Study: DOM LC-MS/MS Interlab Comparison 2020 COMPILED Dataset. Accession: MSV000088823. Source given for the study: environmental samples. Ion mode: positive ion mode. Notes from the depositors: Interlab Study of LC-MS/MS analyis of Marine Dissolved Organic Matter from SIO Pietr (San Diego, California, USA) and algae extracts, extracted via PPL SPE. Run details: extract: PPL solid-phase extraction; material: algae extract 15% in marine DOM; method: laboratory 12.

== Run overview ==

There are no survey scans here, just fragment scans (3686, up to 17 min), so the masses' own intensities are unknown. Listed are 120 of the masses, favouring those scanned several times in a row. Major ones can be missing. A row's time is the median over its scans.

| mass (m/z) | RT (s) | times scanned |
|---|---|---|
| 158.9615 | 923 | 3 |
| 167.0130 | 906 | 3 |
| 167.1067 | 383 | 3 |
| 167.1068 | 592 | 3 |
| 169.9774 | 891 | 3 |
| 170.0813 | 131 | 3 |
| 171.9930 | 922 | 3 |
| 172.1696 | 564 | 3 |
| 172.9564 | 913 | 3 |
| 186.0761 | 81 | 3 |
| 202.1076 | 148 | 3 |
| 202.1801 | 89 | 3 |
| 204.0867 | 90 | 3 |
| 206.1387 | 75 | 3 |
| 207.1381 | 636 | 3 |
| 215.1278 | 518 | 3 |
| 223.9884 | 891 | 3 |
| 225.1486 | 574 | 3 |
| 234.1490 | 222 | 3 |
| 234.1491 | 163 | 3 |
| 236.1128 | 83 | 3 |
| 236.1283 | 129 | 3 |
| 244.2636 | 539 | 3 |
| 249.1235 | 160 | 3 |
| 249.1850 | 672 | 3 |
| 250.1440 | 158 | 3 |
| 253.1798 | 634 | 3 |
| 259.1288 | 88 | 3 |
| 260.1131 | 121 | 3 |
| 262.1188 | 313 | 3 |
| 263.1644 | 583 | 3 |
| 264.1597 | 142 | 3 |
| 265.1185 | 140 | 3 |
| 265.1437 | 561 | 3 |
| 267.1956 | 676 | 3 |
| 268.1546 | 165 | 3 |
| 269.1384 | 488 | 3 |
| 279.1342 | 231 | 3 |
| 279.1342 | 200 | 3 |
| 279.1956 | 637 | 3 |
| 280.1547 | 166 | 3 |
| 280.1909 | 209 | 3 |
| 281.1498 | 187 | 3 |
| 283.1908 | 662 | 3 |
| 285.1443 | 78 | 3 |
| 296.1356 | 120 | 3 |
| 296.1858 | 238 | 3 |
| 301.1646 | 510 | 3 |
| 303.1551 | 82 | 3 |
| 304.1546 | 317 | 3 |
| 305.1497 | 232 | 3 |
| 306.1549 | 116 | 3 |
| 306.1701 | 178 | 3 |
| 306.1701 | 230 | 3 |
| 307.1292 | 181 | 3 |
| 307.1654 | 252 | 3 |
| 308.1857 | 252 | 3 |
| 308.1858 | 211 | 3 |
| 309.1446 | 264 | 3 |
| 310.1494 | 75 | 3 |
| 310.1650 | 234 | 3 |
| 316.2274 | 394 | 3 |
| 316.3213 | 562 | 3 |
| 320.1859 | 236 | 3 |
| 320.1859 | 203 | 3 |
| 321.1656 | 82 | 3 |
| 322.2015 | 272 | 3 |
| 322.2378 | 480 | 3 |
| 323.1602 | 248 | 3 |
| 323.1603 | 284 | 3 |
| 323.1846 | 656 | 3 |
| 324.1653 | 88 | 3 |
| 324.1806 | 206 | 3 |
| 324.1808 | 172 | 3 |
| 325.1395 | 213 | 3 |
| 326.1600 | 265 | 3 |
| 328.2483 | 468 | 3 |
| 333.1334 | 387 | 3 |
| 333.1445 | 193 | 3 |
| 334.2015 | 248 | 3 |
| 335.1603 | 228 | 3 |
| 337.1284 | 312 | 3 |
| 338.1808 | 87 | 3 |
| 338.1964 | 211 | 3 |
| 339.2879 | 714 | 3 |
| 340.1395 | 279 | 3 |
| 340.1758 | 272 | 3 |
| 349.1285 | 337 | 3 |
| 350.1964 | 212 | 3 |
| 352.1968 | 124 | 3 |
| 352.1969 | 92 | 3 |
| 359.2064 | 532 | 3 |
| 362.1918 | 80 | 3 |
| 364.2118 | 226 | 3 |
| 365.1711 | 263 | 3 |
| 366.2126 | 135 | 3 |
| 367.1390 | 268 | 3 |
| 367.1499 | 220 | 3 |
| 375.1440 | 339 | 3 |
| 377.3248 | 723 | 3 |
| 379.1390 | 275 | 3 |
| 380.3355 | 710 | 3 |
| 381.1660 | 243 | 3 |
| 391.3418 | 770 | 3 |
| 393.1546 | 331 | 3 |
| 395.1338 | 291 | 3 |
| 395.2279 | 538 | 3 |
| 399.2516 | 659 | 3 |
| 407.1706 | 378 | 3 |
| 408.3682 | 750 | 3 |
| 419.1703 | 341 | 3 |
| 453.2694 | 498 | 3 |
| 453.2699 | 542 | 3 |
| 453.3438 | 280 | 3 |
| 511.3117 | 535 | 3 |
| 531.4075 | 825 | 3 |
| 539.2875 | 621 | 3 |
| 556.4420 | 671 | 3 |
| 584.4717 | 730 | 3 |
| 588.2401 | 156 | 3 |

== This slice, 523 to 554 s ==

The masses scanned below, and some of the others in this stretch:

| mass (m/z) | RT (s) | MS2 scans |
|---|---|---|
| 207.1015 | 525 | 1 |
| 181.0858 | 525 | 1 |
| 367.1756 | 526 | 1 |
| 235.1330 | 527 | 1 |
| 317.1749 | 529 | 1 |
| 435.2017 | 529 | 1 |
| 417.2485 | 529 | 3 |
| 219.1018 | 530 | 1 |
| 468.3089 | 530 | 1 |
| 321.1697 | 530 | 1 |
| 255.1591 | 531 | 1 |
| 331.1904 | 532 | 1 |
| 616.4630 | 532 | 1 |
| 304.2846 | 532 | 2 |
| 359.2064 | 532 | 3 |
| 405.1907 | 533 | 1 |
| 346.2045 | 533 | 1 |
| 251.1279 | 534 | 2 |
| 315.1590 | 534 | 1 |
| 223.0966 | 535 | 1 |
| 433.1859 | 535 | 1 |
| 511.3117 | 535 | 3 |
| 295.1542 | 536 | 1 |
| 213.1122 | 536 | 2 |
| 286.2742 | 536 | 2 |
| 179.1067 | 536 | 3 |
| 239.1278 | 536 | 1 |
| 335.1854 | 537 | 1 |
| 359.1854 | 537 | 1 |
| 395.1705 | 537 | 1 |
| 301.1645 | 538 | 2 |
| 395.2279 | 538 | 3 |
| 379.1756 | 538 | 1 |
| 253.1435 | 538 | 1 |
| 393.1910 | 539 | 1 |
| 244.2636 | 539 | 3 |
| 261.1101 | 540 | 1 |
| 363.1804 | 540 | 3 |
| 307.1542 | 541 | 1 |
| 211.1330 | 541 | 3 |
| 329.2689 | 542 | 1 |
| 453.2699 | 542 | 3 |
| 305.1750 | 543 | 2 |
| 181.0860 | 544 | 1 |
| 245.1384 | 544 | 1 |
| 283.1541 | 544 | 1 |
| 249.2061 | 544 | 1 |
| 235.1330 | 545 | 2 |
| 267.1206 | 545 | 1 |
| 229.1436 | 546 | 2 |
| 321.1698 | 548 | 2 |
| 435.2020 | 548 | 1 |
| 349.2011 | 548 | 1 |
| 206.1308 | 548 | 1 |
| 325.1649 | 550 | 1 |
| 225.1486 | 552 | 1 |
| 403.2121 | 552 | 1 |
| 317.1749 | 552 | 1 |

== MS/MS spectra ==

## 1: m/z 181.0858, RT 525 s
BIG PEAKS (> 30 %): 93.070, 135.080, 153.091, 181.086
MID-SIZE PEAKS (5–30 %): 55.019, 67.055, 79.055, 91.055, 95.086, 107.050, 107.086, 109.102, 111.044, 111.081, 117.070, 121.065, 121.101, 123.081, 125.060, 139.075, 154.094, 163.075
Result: Composition C10H13O3+; not identified further. Estimated probability 1.00.
Peaks: m/z 55.019 C3H3O+ (loss of C7H10O2); m/z 67.055 C5H7+ (loss of C5H6O3); m/z 79.055 C6H7+ (loss of C4H6O3); m/z 91.055 C7H7+ (loss of C3H6O3); m/z 93.070 C7H9+ (loss of C3H4O3); m/z 95.086 C7H11+ (loss of C3H2O3); m/z 107.050 C7H7O+ (loss of C3H6O2); m/z 107.086 C8H11+ (loss of C2H2O3); m/z 109.102 C8H13+ (loss of C2O3); m/z 111.044 C6H7O2+ (loss of C4H6O); m/z 111.081 C7H11O+ (loss of C3H2O2); m/z 117.070 C9H9+ (loss of CH2O2 + H2O); m/z 121.065 C8H9O+ (loss of C2H4O2); m/z 125.060 C7H9O2+ (loss of C3H4O); m/z 135.080 C9H11O+ (loss of CH2O2); m/z 139.075 C8H11O2+ (loss of C2H2O); m/z 153.091 C9H13O2+ (loss of CO); m/z 163.075 C10H11O2+ (loss of H2O); m/z 181.086 C10H13O3+ (precursor)

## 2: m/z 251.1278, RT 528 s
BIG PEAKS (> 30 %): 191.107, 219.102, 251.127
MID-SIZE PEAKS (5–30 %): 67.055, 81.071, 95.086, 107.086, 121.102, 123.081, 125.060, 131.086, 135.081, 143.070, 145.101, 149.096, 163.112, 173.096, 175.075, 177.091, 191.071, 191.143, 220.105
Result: Composition C14H19O4+; not identified further. Estimated probability 1.00.
Peaks: m/z 67.055 C5H7+ (loss of C9H12O4); m/z 81.071 C6H9+ (loss of C8H10O4); m/z 95.086 C7H11+ (loss of C7H8O4); m/z 107.086 C8H11+ (loss of C6H8O4); m/z 125.060 C7H9O2+ (loss of C7H10O2); m/z 131.086 C10H11+ (loss of C4H8O4); m/z 135.081 C9H11O+ (loss of C5H8O3); m/z 143.070 C7H11O3+ (loss of C7H8O); m/z 145.101 C11H13+ (loss of C3H6O4); m/z 149.096 C10H13O+ (loss of C4H6O3); m/z 163.112 C11H15O+ (loss of C3H4O3); m/z 173.096 C12H13O+ (loss of C2H6O3); m/z 175.075 C11H11O2+ (loss of C3H8O2); m/z 177.091 C11H13O2+ (loss of C3H6O2); m/z 191.071 C11H11O3+ (loss of C3H8O); m/z 191.107 C12H15O2+ (loss of C2H4O2); m/z 219.102 C13H15O3+ (loss of CH4O); m/z 251.127 C14H19O4+ (precursor)

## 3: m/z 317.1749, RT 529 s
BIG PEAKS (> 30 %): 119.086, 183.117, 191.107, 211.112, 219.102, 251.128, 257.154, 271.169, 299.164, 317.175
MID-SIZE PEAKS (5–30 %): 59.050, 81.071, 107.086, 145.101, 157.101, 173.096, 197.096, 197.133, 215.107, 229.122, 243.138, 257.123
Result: Composition C19H25O4+; not identified further. Estimated probability 1.00.
Peaks: m/z 59.050 C3H7O+; m/z 81.071 C6H9+; m/z 107.086 C8H11+; m/z 119.086 C9H11+ (loss of C10H14O4); m/z 145.101 C11H13+ (loss of C8H12O4); m/z 157.101 C12H13+ (loss of C7H12O4); m/z 173.096 C12H13O+ (loss of C7H12O3); m/z 183.117 C14H15+ (loss of C5H10O4); m/z 191.107 C12H15O2+ (loss of C7H10O2); m/z 197.096 C14H13O+ (loss of C5H12O3); m/z 197.133 C15H17+ (loss of C4H8O4); m/z 211.112 C15H15O+ (loss of C4H10O3); m/z 215.107 C14H15O2+ (loss of C5H10O2); m/z 219.102 C13H15O3+ (loss of C6H10O); m/z 243.138 C16H19O2+ (loss of C3H6O2); m/z 251.128 C14H19O4+ (loss of C5H6); m/z 257.154 C17H21O2+ (loss of C2H4O2); m/z 271.169 C18H23O2+ (loss of CH2O2); m/z 299.164 C19H23O3+ (loss of H2O); m/z 317.175 C19H25O4+ (precursor)

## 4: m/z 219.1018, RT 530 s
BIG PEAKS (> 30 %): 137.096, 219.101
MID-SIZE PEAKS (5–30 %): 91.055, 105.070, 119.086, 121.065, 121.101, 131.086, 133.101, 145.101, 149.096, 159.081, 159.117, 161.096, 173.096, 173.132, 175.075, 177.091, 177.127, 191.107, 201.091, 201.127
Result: Composition C13H15O3+; not identified further. Estimated probability 1.00.
Peaks: m/z 91.055 C7H7+ (loss of C6H8O3); m/z 105.070 C8H9+ (loss of C5H6O3); m/z 119.086 C9H11+ (loss of C4H4O3); m/z 121.065 C8H9O+ (loss of C5H6O2); m/z 131.086 C10H11+ (loss of C3H4O3); m/z 137.096 C9H13O+ (loss of C4H2O2); m/z 145.101 C11H13+ (loss of C2H2O3); m/z 149.096 C10H13O+ (loss of C3H2O2); m/z 159.081 C11H11O+ (loss of C2H4O2); m/z 161.096 C11H13O+ (loss of C2H2O2); m/z 173.096 C12H13O+ (loss of CH2O2); m/z 175.075 C11H11O2+ (loss of C2H4O); m/z 177.091 C11H13O2+ (loss of C2H2O); m/z 191.107 C12H15O2+ (loss of CO); m/z 201.091 C13H13O2+ (loss of H2O); m/z 219.101 C13H15O3+ (precursor)

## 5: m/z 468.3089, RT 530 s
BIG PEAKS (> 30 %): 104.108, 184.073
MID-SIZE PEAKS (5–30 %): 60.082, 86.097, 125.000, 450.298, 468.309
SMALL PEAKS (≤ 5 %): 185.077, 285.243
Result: Fragments are those of a lysophosphatidylcholine. Mass fits LPC 14:0, C22H46NO7P, as [M+H]+.
Peaks: m/z 60.082 C3H10N+; m/z 86.097 C5H12N+; m/z 104.108 C5H14NO+; m/z 125.000 C2H6O4P+; m/z 184.073 C5H15NO4P+; m/z 450.298 C22H45NO6P+ (loss of H2O); m/z 468.309 C22H47NO7P+ (precursor)

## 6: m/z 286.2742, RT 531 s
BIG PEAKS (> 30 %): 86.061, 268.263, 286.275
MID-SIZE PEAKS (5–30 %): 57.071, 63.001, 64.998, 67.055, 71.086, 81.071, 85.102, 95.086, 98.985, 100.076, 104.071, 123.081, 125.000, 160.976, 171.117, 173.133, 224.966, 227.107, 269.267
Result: Composition C17H36NO2+; not identified further. Estimated probability 0.98.
Peaks: m/z 57.071 C4H9+; m/z 67.055 C5H7+; m/z 71.086 C5H11+; m/z 81.071 C6H9+; m/z 85.102 C6H13+; m/z 86.061 C4H8NO+; m/z 95.086 C7H11+; m/z 100.076 C5H10NO+ (loss of C12H26O); m/z 104.071 C4H10NO2+ (loss of C13H26); m/z 268.263 C17H34NO+ (loss of H2O); m/z 286.275 C17H36NO2+ (precursor)
Ranked candidates for C17H35NO2 [M+H]+: 3-dehydro-15-methylhexadecasphinganine, CC(C)CCCCCCCCCCCC(=O)C(N)CO, p=5%; 5-hydroxy-N-methylhexadecanamide, CCCCCCCCCCCC(O)CCCC(=O)NC, p=4%; 9-hydroxyheptadecanamide, CCCCCCCCC(O)CCCCCCCC(N)=O, p=3%; not listed, p=88%

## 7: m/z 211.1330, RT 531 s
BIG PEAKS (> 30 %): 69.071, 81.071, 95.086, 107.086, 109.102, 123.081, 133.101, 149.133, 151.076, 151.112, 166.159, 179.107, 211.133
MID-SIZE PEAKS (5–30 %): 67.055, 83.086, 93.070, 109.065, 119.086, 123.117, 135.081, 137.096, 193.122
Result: Composition C12H19O3+; not identified further. Estimated probability 1.00.
Peaks: m/z 67.055 C5H7+ (loss of C7H12O3); m/z 69.071 C5H9+ (loss of C7H10O3); m/z 81.071 C6H9+ (loss of C6H10O3); m/z 83.086 C6H11+ (loss of C6H8O3); m/z 93.070 C7H9+ (loss of C5H10O3); m/z 95.086 C7H11+ (loss of C5H8O3); m/z 107.086 C8H11+ (loss of C4H8O3); m/z 109.065 C7H9O+ (loss of C5H10O2); m/z 109.102 C8H13+ (loss of C4H6O3); m/z 119.086 C9H11+ (loss of C3H8O3); m/z 123.117 C9H15+ (loss of C3H4O3); m/z 135.081 C9H11O+ (loss of C3H8O2); m/z 137.096 C9H13O+ (loss of C3H6O2); m/z 149.133 C11H17+ (loss of CH2O3); m/z 151.076 C9H11O2+ (loss of C3H8O); m/z 151.112 C10H15O+ (loss of C2H4O2); m/z 179.107 C11H15O2+ (loss of CH4O); m/z 193.122 C12H17O2+ (loss of H2O); m/z 211.133 C12H19O3+ (precursor)

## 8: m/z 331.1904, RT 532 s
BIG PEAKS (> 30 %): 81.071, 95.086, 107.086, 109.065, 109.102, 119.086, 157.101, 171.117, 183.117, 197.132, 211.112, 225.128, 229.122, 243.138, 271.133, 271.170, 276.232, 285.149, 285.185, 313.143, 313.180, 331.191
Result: Composition C20H27O4+; not identified further. Estimated probability 0.98.
Peaks: m/z 81.071 C6H9+; m/z 95.086 C7H11+; m/z 107.086 C8H11+; m/z 109.065 C7H9O+; m/z 109.102 C8H13+; m/z 119.086 C9H11+; m/z 157.101 C12H13+ (loss of C8H14O4); m/z 171.117 C13H15+ (loss of C7H12O4); m/z 183.117 C14H15+ (loss of C6H12O4); m/z 197.132 C15H17+ (loss of C5H10O4); m/z 211.112 C15H15O+ (loss of C5H12O3); m/z 225.128 C16H17O+ (loss of C4H10O3); m/z 243.138 C16H19O2+ (loss of C4H8O2); m/z 271.133 C17H19O3+ (loss of C3H8O); m/z 271.170 C18H23O2+ (loss of C2H4O2); m/z 285.149 C18H21O3+ (loss of C2H6O); m/z 285.185 C19H25O2+ (loss of CH2O2); m/z 313.180 C20H25O3+ (loss of H2O); m/z 331.191 C20H27O4+ (precursor)

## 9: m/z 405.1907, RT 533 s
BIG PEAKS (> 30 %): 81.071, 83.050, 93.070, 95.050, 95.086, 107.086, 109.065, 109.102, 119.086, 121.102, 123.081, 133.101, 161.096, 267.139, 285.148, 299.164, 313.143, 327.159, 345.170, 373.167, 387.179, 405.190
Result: Likely formula C22H28O7 ([M+H]+, ion C22H29O7+). Estimated probability 0.83.
Peaks: m/z 81.071 C6H9+; m/z 83.050 C5H7O+; m/z 93.070 C7H9+; m/z 95.050 C6H7O+; m/z 95.086 C7H11+; m/z 107.086 C8H11+; m/z 109.065 C7H9O+; m/z 109.102 C8H13+; m/z 119.086 C9H11+; m/z 161.096 C11H13O+; m/z 267.139 C18H19O2+ (loss of C4H10O5); m/z 285.148 C18H21O3+ (loss of C4H8O4); m/z 313.143 C19H21O4+ (loss of C3H8O3); m/z 327.159 C20H23O4+ (loss of C2H6O3); m/z 345.170 C20H25O5+ (loss of C2H4O2); m/z 373.167 C21H25O6+ (loss of CH4O); m/z 405.190 C22H29O7+ (precursor)

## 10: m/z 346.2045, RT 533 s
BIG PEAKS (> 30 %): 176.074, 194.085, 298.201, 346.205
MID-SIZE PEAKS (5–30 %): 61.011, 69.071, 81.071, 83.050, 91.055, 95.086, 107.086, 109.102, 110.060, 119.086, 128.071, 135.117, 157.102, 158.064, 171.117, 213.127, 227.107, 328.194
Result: Ion formula probably C17H32NO4S+. Estimated probability 0.87.
Peaks: m/z 61.011 C2H5S+; m/z 69.071 C5H9+; m/z 81.071 C6H9+; m/z 83.050 C5H7O+; m/z 91.055 C7H7+; m/z 95.086 C7H11+; m/z 107.086 C8H11+; m/z 109.102 C8H13+; m/z 110.060 C6H8NO+; m/z 119.086 C9H11+; m/z 128.071 C6H10NO2+; m/z 135.117 C10H15+; m/z 157.102 C12H13+; m/z 158.064 C7H12NOS+ (loss of C10H20O3); m/z 171.117 C13H15+; m/z 176.074 C7H14NO2S+ (loss of C10H18O2); m/z 194.085 C7H16NO3S+ (loss of C10H16O); m/z 328.194 C17H30NO3S+ (loss of H2O); m/z 346.205 C17H32NO4S+ (precursor)

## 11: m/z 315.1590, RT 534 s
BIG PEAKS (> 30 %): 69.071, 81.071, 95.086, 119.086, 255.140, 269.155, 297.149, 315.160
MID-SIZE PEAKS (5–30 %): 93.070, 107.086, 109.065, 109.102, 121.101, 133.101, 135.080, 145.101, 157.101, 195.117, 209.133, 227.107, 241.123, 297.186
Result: Composition C19H23O4+; not identified further. Estimated probability 1.00.
Peaks: m/z 69.071 C5H9+; m/z 81.071 C6H9+; m/z 93.070 C7H9+; m/z 95.086 C7H11+; m/z 107.086 C8H11+; m/z 109.065 C7H9O+; m/z 109.102 C8H13+; m/z 119.086 C9H11+ (loss of C10H12O4); m/z 135.080 C9H11O+ (loss of C10H12O3); m/z 145.101 C11H13+ (loss of C8H10O4); m/z 157.101 C12H13+ (loss of C7H10O4); m/z 195.117 C15H15+ (loss of C4H8O4); m/z 209.133 C16H17+ (loss of C3H6O4); m/z 227.107 C15H15O2+ (loss of C4H8O2); m/z 241.123 C16H17O2+ (loss of C3H6O2); m/z 255.140 C17H19O2+ (loss of C2H4O2); m/z 269.155 C18H21O2+ (loss of CH2O2); m/z 297.149 C19H21O3+ (loss of H2O); m/z 315.160 C19H23O4+ (precursor)

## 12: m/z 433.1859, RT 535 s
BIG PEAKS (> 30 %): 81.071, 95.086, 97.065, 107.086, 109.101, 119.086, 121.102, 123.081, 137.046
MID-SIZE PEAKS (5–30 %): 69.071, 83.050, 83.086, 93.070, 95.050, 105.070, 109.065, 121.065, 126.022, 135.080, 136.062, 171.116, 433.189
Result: Ion formula probably C23H29O8+. Estimated probability 0.89.
Peaks: m/z 69.071 C5H9+; m/z 81.071 C6H9+; m/z 83.050 C5H7O+; m/z 83.086 C6H11+; m/z 93.070 C7H9+; m/z 95.050 C6H7O+; m/z 95.086 C7H11+; m/z 97.065 C6H9O+; m/z 105.070 C8H9+; m/z 107.086 C8H11+; m/z 109.065 C7H9O+; m/z 109.101 C8H13+; m/z 119.086 C9H11+; m/z 121.065 C8H9O+; m/z 135.080 C9H11O+; m/z 433.189 C23H29O8+ (precursor)

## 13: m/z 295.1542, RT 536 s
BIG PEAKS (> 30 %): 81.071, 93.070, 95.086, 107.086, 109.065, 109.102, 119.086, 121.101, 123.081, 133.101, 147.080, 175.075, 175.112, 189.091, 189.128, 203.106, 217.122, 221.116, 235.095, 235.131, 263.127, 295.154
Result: Likely formula C16H22O5 ([M+H]+, ion C16H23O5+). Estimated probability 0.81.
Peaks: m/z 81.071 C6H9+; m/z 93.070 C7H9+; m/z 95.086 C7H11+; m/z 107.086 C8H11+ (loss of C8H12O5); m/z 109.065 C7H9O+ (loss of C9H14O4); m/z 109.102 C8H13+ (loss of C8H10O5); m/z 119.086 C9H11+ (loss of C7H12O5); m/z 147.080 C10H11O+ (loss of C6H12O4); m/z 175.075 C11H11O2+ (loss of C5H12O3); m/z 175.112 C12H15O+ (loss of C4H8O4); m/z 189.091 C12H13O2+ (loss of C4H10O3); m/z 189.128 C13H17O+ (loss of C3H6O4); m/z 217.122 C14H17O2+ (loss of C2H6O3); m/z 295.154 C16H23O5+ (precursor)

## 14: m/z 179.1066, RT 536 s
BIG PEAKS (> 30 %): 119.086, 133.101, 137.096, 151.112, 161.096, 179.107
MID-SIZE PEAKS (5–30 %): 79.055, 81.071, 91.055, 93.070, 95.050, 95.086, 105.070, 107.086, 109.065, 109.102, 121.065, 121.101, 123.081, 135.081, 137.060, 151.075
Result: Composition C11H15O2+; not identified further. Estimated probability 1.00.
Peaks: m/z 79.055 C6H7+ (loss of C5H8O2); m/z 81.071 C6H9+ (loss of C5H6O2); m/z 91.055 C7H7+ (loss of C4H8O2); m/z 93.070 C7H9+ (loss of C4H6O2); m/z 95.050 C6H7O+ (loss of C5H8O); m/z 95.086 C7H11+ (loss of C4H4O2); m/z 105.070 C8H9+ (loss of C3H6O2); m/z 107.086 C8H11+ (loss of C3H4O2); m/z 109.065 C7H9O+ (loss of C4H6O); m/z 109.102 C8H13+ (loss of C3H2O2); m/z 119.086 C9H11+ (loss of C2H4O2); m/z 121.065 C8H9O+ (loss of C3H6O); m/z 135.081 C9H11O+ (loss of C2H4O); m/z 137.060 C8H9O2+ (loss of C3H6); m/z 137.096 C9H13O+ (loss of C2H2O); m/z 151.075 C9H11O2+ (loss of C2H4); m/z 151.112 C10H15O+ (loss of CO); m/z 161.096 C11H13O+ (loss of H2O); m/z 179.107 C11H15O2+ (precursor)

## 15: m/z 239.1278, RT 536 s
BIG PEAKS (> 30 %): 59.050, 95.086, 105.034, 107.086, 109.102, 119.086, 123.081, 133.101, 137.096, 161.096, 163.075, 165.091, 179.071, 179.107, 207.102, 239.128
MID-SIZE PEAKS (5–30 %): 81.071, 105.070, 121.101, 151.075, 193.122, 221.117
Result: Likely formula C13H18O4 ([M+H]+, ion C13H19O4+). Estimated probability 0.85.
Peaks: m/z 59.050 C3H7O+ (loss of C10H12O3); m/z 81.071 C6H9+ (loss of C7H10O4); m/z 95.086 C7H11+ (loss of C6H8O4); m/z 105.034 C7H5O+ (loss of C6H14O3); m/z 105.070 C8H9+ (loss of C5H10O4); m/z 107.086 C8H11+ (loss of C5H8O4); m/z 109.102 C8H13+ (loss of C5H6O4); m/z 119.086 C9H11+ (loss of C4H8O4); m/z 137.096 C9H13O+ (loss of C4H6O3); m/z 151.075 C9H11O2+ (loss of C4H8O2); m/z 161.096 C11H13O+ (loss of C2H6O3); m/z 163.075 C10H11O2+ (loss of C3H8O2); m/z 165.091 C10H13O2+ (loss of C3H6O2); m/z 179.071 C10H11O3+ (loss of C3H8O); m/z 179.107 C11H15O2+ (loss of C2H4O2); m/z 193.122 C12H17O2+ (loss of CH2O2); m/z 207.102 C12H15O3+ (loss of CH4O); m/z 239.128 C13H19O4+ (precursor)

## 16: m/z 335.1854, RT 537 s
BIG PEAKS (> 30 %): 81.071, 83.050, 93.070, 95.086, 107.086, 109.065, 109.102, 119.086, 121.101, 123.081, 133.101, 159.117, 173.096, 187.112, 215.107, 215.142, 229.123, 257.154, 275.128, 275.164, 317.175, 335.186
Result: Composition C19H27O5+; not identified further. Estimated probability 0.95.
Peaks: m/z 81.071 C6H9+; m/z 83.050 C5H7O+; m/z 93.070 C7H9+; m/z 95.086 C7H11+; m/z 107.086 C8H11+; m/z 109.065 C7H9O+; m/z 109.102 C8H13+; m/z 119.086 C9H11+; m/z 159.117 C12H15+ (loss of C7H12O5); m/z 173.096 C12H13O+ (loss of C7H14O4); m/z 187.112 C13H15O+ (loss of C6H12O4); m/z 215.107 C14H15O2+ (loss of C5H12O3); m/z 229.123 C15H17O2+ (loss of C4H10O3); m/z 257.154 C17H21O2+ (loss of C2H6O3); m/z 275.128 C16H19O4+ (loss of C3H8O); m/z 275.164 C17H23O3+ (loss of C2H4O2); m/z 317.175 C19H25O4+ (loss of H2O); m/z 335.186 C19H27O5+ (precursor)

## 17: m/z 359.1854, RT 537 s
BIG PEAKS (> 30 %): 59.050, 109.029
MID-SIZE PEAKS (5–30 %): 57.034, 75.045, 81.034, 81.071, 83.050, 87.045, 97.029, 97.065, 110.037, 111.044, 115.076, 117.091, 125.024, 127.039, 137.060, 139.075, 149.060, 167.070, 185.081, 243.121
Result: Composition C21H27O5+; not identified further. Estimated probability 1.00.
Peaks: m/z 57.034 C3H5O+; m/z 59.050 C3H7O+; m/z 75.045 C3H7O2+; m/z 81.034 C5H5O+; m/z 81.071 C6H9+; m/z 83.050 C5H7O+; m/z 87.045 C4H7O2+; m/z 97.029 C5H5O2+; m/z 97.065 C6H9O+; m/z 109.029 C6H5O2+; m/z 111.044 C6H7O2+; m/z 115.076 C6H11O2+; m/z 117.091 C6H13O2+; m/z 125.024 C6H5O3+; m/z 127.039 C6H7O3+; m/z 137.060 C8H9O2+; m/z 139.075 C8H11O2+; m/z 149.060 C9H9O2+; m/z 167.070 C9H11O3+ (loss of C12H16O2); m/z 185.081 C9H13O4+ (loss of C12H14O)

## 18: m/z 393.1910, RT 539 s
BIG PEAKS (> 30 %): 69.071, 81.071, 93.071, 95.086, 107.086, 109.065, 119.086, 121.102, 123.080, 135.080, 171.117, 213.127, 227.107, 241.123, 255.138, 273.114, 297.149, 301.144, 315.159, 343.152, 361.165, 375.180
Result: Likely formula C21H28O7 ([M+H]+, ion C21H29O7+). Estimated probability 0.82.
Peaks: m/z 69.071 C5H9+; m/z 81.071 C6H9+; m/z 93.071 C7H9+; m/z 95.086 C7H11+; m/z 107.086 C8H11+; m/z 109.065 C7H9O+; m/z 119.086 C9H11+; m/z 135.080 C9H11O+; m/z 171.117 C13H15+; m/z 227.107 C15H15O2+ (loss of C6H14O5); m/z 241.123 C16H17O2+ (loss of C5H12O5); m/z 297.149 C19H21O3+; m/z 301.144 C18H21O4+ (loss of C3H8O3); m/z 315.159 C19H23O4+ (loss of C2H6O3); m/z 361.165 C20H25O6+ (loss of CH4O); m/z 375.180 C21H27O6+ (loss of H2O)

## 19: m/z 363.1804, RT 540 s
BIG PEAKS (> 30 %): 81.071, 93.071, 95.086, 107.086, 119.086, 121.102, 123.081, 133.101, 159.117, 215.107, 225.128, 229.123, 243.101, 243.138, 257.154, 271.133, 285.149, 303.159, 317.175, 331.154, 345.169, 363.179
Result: Composition C20H27O6+; not identified further. Estimated probability 1.00.
Peaks: m/z 81.071 C6H9+; m/z 93.071 C7H9+; m/z 95.086 C7H11+; m/z 107.086 C8H11+; m/z 119.086 C9H11+; m/z 159.117 C12H15+; m/z 215.107 C14H15O2+ (loss of C6H12O4); m/z 225.128 C16H17O+ (loss of C4H10O5); m/z 229.123 C15H17O2+ (loss of C5H10O4); m/z 243.138 C16H19O2+ (loss of C4H8O4); m/z 257.154 C17H21O2+ (loss of C3H6O4); m/z 271.133 C17H19O3+ (loss of C3H8O3); m/z 285.149 C18H21O3+ (loss of C2H6O3); m/z 303.159 C18H23O4+ (loss of C2H4O2); m/z 317.175 C19H25O4+ (loss of CH2O2); m/z 331.154 C19H23O5+ (loss of CH4O); m/z 363.179 C20H27O6+ (precursor)

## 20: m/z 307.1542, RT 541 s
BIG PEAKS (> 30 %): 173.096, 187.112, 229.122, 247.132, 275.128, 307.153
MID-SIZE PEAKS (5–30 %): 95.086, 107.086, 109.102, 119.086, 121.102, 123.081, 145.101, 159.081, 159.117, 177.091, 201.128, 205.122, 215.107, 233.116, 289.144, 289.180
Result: Composition C17H23O5+; not identified further. Estimated probability 1.00.
Peaks: m/z 95.086 C7H11+; m/z 107.086 C8H11+; m/z 109.102 C8H13+ (loss of C9H10O5); m/z 119.086 C9H11+ (loss of C8H12O5); m/z 145.101 C11H13+ (loss of C6H10O5); m/z 159.081 C11H11O+ (loss of C6H12O4); m/z 159.117 C12H15+ (loss of C5H8O5); m/z 173.096 C12H13O+ (loss of C5H10O4); m/z 177.091 C11H13O2+ (loss of C6H10O3); m/z 187.112 C13H15O+ (loss of C4H8O4); m/z 201.128 C14H17O+ (loss of C3H6O4); m/z 205.122 C13H17O2+ (loss of C4H6O3); m/z 215.107 C14H15O2+ (loss of C3H8O3); m/z 275.128 C16H19O4+ (loss of CH4O); m/z 289.144 C17H21O4+ (loss of H2O); m/z 307.153 C17H23O5+ (precursor)

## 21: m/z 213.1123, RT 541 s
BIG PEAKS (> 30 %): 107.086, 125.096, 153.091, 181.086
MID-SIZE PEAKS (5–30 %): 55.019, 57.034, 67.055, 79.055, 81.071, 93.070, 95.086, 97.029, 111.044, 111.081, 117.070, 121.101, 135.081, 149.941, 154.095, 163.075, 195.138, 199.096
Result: Likely formula C11H16O4 ([M+H]+, ion C11H17O4+). Estimated probability 0.90.
Peaks: m/z 55.019 C3H3O+ (loss of C8H14O3); m/z 57.034 C3H5O+ (loss of C8H12O3); m/z 67.055 C5H7+ (loss of C6H10O4); m/z 79.055 C6H7+ (loss of C5H10O4); m/z 81.071 C6H9+ (loss of C5H8O4); m/z 93.070 C7H9+ (loss of C4H8O4); m/z 95.086 C7H11+ (loss of C4H6O4); m/z 97.029 C5H5O2+ (loss of C6H12O2); m/z 107.086 C8H11+ (loss of C3H6O4); m/z 111.044 C6H7O2+ (loss of C5H10O2); m/z 111.081 C7H11O+ (loss of C4H6O3); m/z 117.070 C9H9+; m/z 125.096 C8H13O+ (loss of C3H4O3); m/z 135.081 C9H11O+ (loss of C2H6O3); m/z 153.091 C9H13O2+ (loss of C2H4O2); m/z 163.075 C10H11O2+; m/z 181.086 C10H13O3+ (loss of CH4O); m/z 199.096 C10H15O4+ (loss of CH2)

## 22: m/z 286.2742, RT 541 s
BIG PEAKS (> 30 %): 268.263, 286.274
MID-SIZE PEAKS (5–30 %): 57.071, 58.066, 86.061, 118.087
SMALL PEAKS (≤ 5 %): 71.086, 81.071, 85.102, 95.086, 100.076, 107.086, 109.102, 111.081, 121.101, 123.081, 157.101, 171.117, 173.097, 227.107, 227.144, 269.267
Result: Composition C17H36NO2+; not identified further. Estimated probability 1.00.
Peaks: m/z 57.071 C4H9+; m/z 58.066 C3H8N+; m/z 71.086 C5H11+; m/z 81.071 C6H9+; m/z 85.102 C6H13+; m/z 86.061 C4H8NO+; m/z 95.086 C7H11+; m/z 100.076 C5H10NO+ (loss of C12H26O); m/z 107.086 C8H11+; m/z 109.102 C8H13+; m/z 111.081 C7H11O+; m/z 118.087 C5H12NO2+ (loss of C12H24); m/z 268.263 C17H34NO+ (loss of H2O); m/z 286.274 C17H36NO2+ (precursor)

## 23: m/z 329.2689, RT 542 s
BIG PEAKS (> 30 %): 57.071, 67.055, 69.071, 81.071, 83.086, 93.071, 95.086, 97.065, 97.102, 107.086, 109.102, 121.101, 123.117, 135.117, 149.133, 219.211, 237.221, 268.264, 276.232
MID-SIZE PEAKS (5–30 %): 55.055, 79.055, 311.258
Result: Likely formula C19H36O4 ([M+H]+, ion C19H37O4+). Estimated probability 0.93. Class: Glycerolipids.
Peaks: m/z 55.055 C4H7+; m/z 57.071 C4H9+; m/z 67.055 C5H7+; m/z 69.071 C5H9+; m/z 79.055 C6H7+; m/z 81.071 C6H9+; m/z 83.086 C6H11+; m/z 93.071 C7H9+; m/z 95.086 C7H11+; m/z 97.065 C6H9O+; m/z 97.102 C7H13+; m/z 107.086 C8H11+; m/z 109.102 C8H13+; m/z 123.117 C9H15+; m/z 135.117 C10H15+; m/z 149.133 C11H17+; m/z 219.211 C16H27+; m/z 237.221 C16H29O+ (loss of C3H8O3); m/z 311.258 C19H35O3+ (loss of H2O)

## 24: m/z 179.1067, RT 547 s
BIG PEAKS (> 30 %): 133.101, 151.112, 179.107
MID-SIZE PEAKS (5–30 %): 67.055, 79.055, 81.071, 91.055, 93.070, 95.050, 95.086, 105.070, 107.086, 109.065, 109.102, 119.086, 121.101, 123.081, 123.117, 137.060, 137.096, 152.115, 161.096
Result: Composition C11H15O2+; not identified further. Estimated probability 1.00.
Peaks: m/z 67.055 C5H7+ (loss of C6H8O2); m/z 79.055 C6H7+ (loss of C5H8O2); m/z 81.071 C6H9+ (loss of C5H6O2); m/z 91.055 C7H7+ (loss of C4H8O2); m/z 93.070 C7H9+ (loss of C4H6O2); m/z 95.050 C6H7O+ (loss of C5H8O); m/z 95.086 C7H11+ (loss of C4H4O2); m/z 105.070 C8H9+ (loss of C3H6O2); m/z 107.086 C8H11+ (loss of C3H4O2); m/z 109.065 C7H9O+ (loss of C4H6O); m/z 109.102 C8H13+ (loss of C3H2O2); m/z 119.086 C9H11+ (loss of C2H4O2); m/z 123.117 C9H15+ (loss of C2O2); m/z 137.060 C8H9O2+ (loss of C3H6); m/z 137.096 C9H13O+ (loss of C2H2O); m/z 151.112 C10H15O+ (loss of CO); m/z 161.096 C11H13O+ (loss of H2O); m/z 179.107 C11H15O2+ (precursor)

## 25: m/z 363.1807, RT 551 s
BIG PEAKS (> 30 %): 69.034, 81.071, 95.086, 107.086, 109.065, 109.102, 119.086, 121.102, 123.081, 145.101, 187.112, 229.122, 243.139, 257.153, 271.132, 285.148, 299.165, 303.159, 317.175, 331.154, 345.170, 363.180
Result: Likely formula C20H26O6 ([M+H]+, ion C20H27O6+). Estimated probability 0.84.
Peaks: m/z 69.034 C4H5O+; m/z 81.071 C6H9+; m/z 95.086 C7H11+; m/z 107.086 C8H11+; m/z 109.065 C7H9O+; m/z 109.102 C8H13+; m/z 119.086 C9H11+; m/z 145.101 C11H13+; m/z 187.112 C13H15O+ (loss of C7H12O5); m/z 243.139 C16H19O2+ (loss of C4H8O4); m/z 285.148 C18H21O3+ (loss of C2H6O3); m/z 299.165 C19H23O3+ (loss of CH2O2 + H2O); m/z 303.159 C18H23O4+ (loss of C2H4O2); m/z 317.175 C19H25O4+ (loss of CH2O2); m/z 331.154 C19H23O5+ (loss of CH4O); m/z 345.170 C20H25O5+ (loss of H2O); m/z 363.180 C20H27O6+ (precursor)

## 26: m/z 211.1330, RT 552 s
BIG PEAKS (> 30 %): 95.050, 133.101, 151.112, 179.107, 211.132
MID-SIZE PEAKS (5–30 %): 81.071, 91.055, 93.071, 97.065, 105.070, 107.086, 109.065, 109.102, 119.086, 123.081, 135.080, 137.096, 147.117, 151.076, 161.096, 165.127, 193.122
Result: Level 4: C12H18O3 | [M+H]+.
Peaks: m/z 81.071 C6H9+ (loss of C6H10O3); m/z 91.055 C7H7+ (loss of C5H12O3); m/z 93.071 C7H9+ (loss of C5H10O3); m/z 95.050 C6H7O+ (loss of C6H12O2); m/z 97.065 C6H9O+ (loss of C6H10O2); m/z 105.070 C8H9+ (loss of C4H10O3); m/z 107.086 C8H11+ (loss of C4H8O3); m/z 109.065 C7H9O+ (loss of C5H10O2); m/z 109.102 C8H13+ (loss of C4H6O3); m/z 119.086 C9H11+ (loss of C3H8O3); m/z 135.080 C9H11O+ (loss of C3H8O2); m/z 137.096 C9H13O+ (loss of C3H6O2); m/z 147.117 C11H15+ (loss of CH2O2 + H2O); m/z 151.076 C9H11O2+ (loss of C3H8O); m/z 151.112 C10H15O+ (loss of C2H4O2); m/z 161.096 C11H13O+; m/z 165.127 C11H17O+ (loss of CH2O2); m/z 179.107 C11H15O2+ (loss of CH4O); m/z 193.122 C12H17O2+ (loss of H2O); m/z 211.132 C12H19O3+ (precursor)

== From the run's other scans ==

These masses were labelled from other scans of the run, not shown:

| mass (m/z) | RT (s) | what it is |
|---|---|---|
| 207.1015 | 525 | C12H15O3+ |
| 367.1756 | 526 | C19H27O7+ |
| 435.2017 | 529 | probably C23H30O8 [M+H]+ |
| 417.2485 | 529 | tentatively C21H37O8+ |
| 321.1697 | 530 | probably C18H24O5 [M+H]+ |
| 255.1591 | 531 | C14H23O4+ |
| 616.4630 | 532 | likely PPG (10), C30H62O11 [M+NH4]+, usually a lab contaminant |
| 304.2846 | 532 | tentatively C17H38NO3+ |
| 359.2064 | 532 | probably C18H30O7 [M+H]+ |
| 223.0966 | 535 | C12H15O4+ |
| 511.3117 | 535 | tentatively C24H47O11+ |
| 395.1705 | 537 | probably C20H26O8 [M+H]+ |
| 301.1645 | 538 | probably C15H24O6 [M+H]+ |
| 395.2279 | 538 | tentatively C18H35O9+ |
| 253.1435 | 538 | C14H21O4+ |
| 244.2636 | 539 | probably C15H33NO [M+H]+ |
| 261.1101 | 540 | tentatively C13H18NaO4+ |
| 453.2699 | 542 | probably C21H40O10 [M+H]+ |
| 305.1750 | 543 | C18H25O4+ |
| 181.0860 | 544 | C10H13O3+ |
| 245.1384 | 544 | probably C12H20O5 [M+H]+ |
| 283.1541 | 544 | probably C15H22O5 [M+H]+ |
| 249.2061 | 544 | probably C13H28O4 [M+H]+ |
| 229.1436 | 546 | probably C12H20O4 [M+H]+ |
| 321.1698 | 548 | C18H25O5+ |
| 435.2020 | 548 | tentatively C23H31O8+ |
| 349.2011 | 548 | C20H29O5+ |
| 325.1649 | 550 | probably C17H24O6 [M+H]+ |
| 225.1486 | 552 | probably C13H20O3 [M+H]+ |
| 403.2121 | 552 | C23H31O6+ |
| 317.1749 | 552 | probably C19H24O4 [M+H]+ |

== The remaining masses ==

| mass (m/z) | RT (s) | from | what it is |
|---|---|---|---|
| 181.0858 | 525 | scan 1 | C10H13O3+ |
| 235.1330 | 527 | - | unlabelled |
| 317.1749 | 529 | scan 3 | C19H25O4+ |
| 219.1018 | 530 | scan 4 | C13H15O3+ |
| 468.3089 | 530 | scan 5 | LPC 14:0, C22H46NO7P [M+H]+ |
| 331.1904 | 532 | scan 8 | C20H27O4+ |
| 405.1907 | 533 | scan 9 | probably C22H28O7 [M+H]+ |
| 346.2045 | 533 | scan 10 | tentatively C17H32NO4S+ |
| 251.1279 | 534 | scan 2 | C14H19O4+ |
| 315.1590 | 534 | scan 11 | C19H23O4+ |
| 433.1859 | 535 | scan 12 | tentatively C23H29O8+ |
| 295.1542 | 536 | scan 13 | probably C16H22O5 [M+H]+ |
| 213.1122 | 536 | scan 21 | probably C11H16O4 [M+H]+ |
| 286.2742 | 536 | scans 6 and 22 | C17H36NO2+ |
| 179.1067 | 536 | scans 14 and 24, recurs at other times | C11H15O2+ (perhaps background, or a peak's tail) |
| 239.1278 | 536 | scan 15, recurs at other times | probably C13H18O4 [M+H]+ (perhaps background, or a peak's tail) |
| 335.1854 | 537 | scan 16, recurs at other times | C19H27O5+ (perhaps background, or a peak's tail) |
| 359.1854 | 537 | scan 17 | C21H27O5+ |
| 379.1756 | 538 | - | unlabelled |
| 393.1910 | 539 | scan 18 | probably C21H28O7 [M+H]+ |
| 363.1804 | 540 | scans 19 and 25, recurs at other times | probably C20H26O6 [M+H]+ (perhaps background, or a peak's tail) |
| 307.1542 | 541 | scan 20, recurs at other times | C17H23O5+ (perhaps background, or a peak's tail) |
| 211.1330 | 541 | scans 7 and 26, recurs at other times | probably C12H18O3 [M+H]+ (perhaps background, or a peak's tail) |
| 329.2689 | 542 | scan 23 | probably C19H36O4 [M+H]+ |
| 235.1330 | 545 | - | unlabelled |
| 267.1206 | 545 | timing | probably [M+Na]+ of the molecule that gives 245.1384 (C12H20O5) |
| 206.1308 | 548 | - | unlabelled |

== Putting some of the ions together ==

- At 544 s, 2 masses probably come from one molecule, C12H20O5: 245.1384 [M+H]+ and 267.1206 [M+Na]+.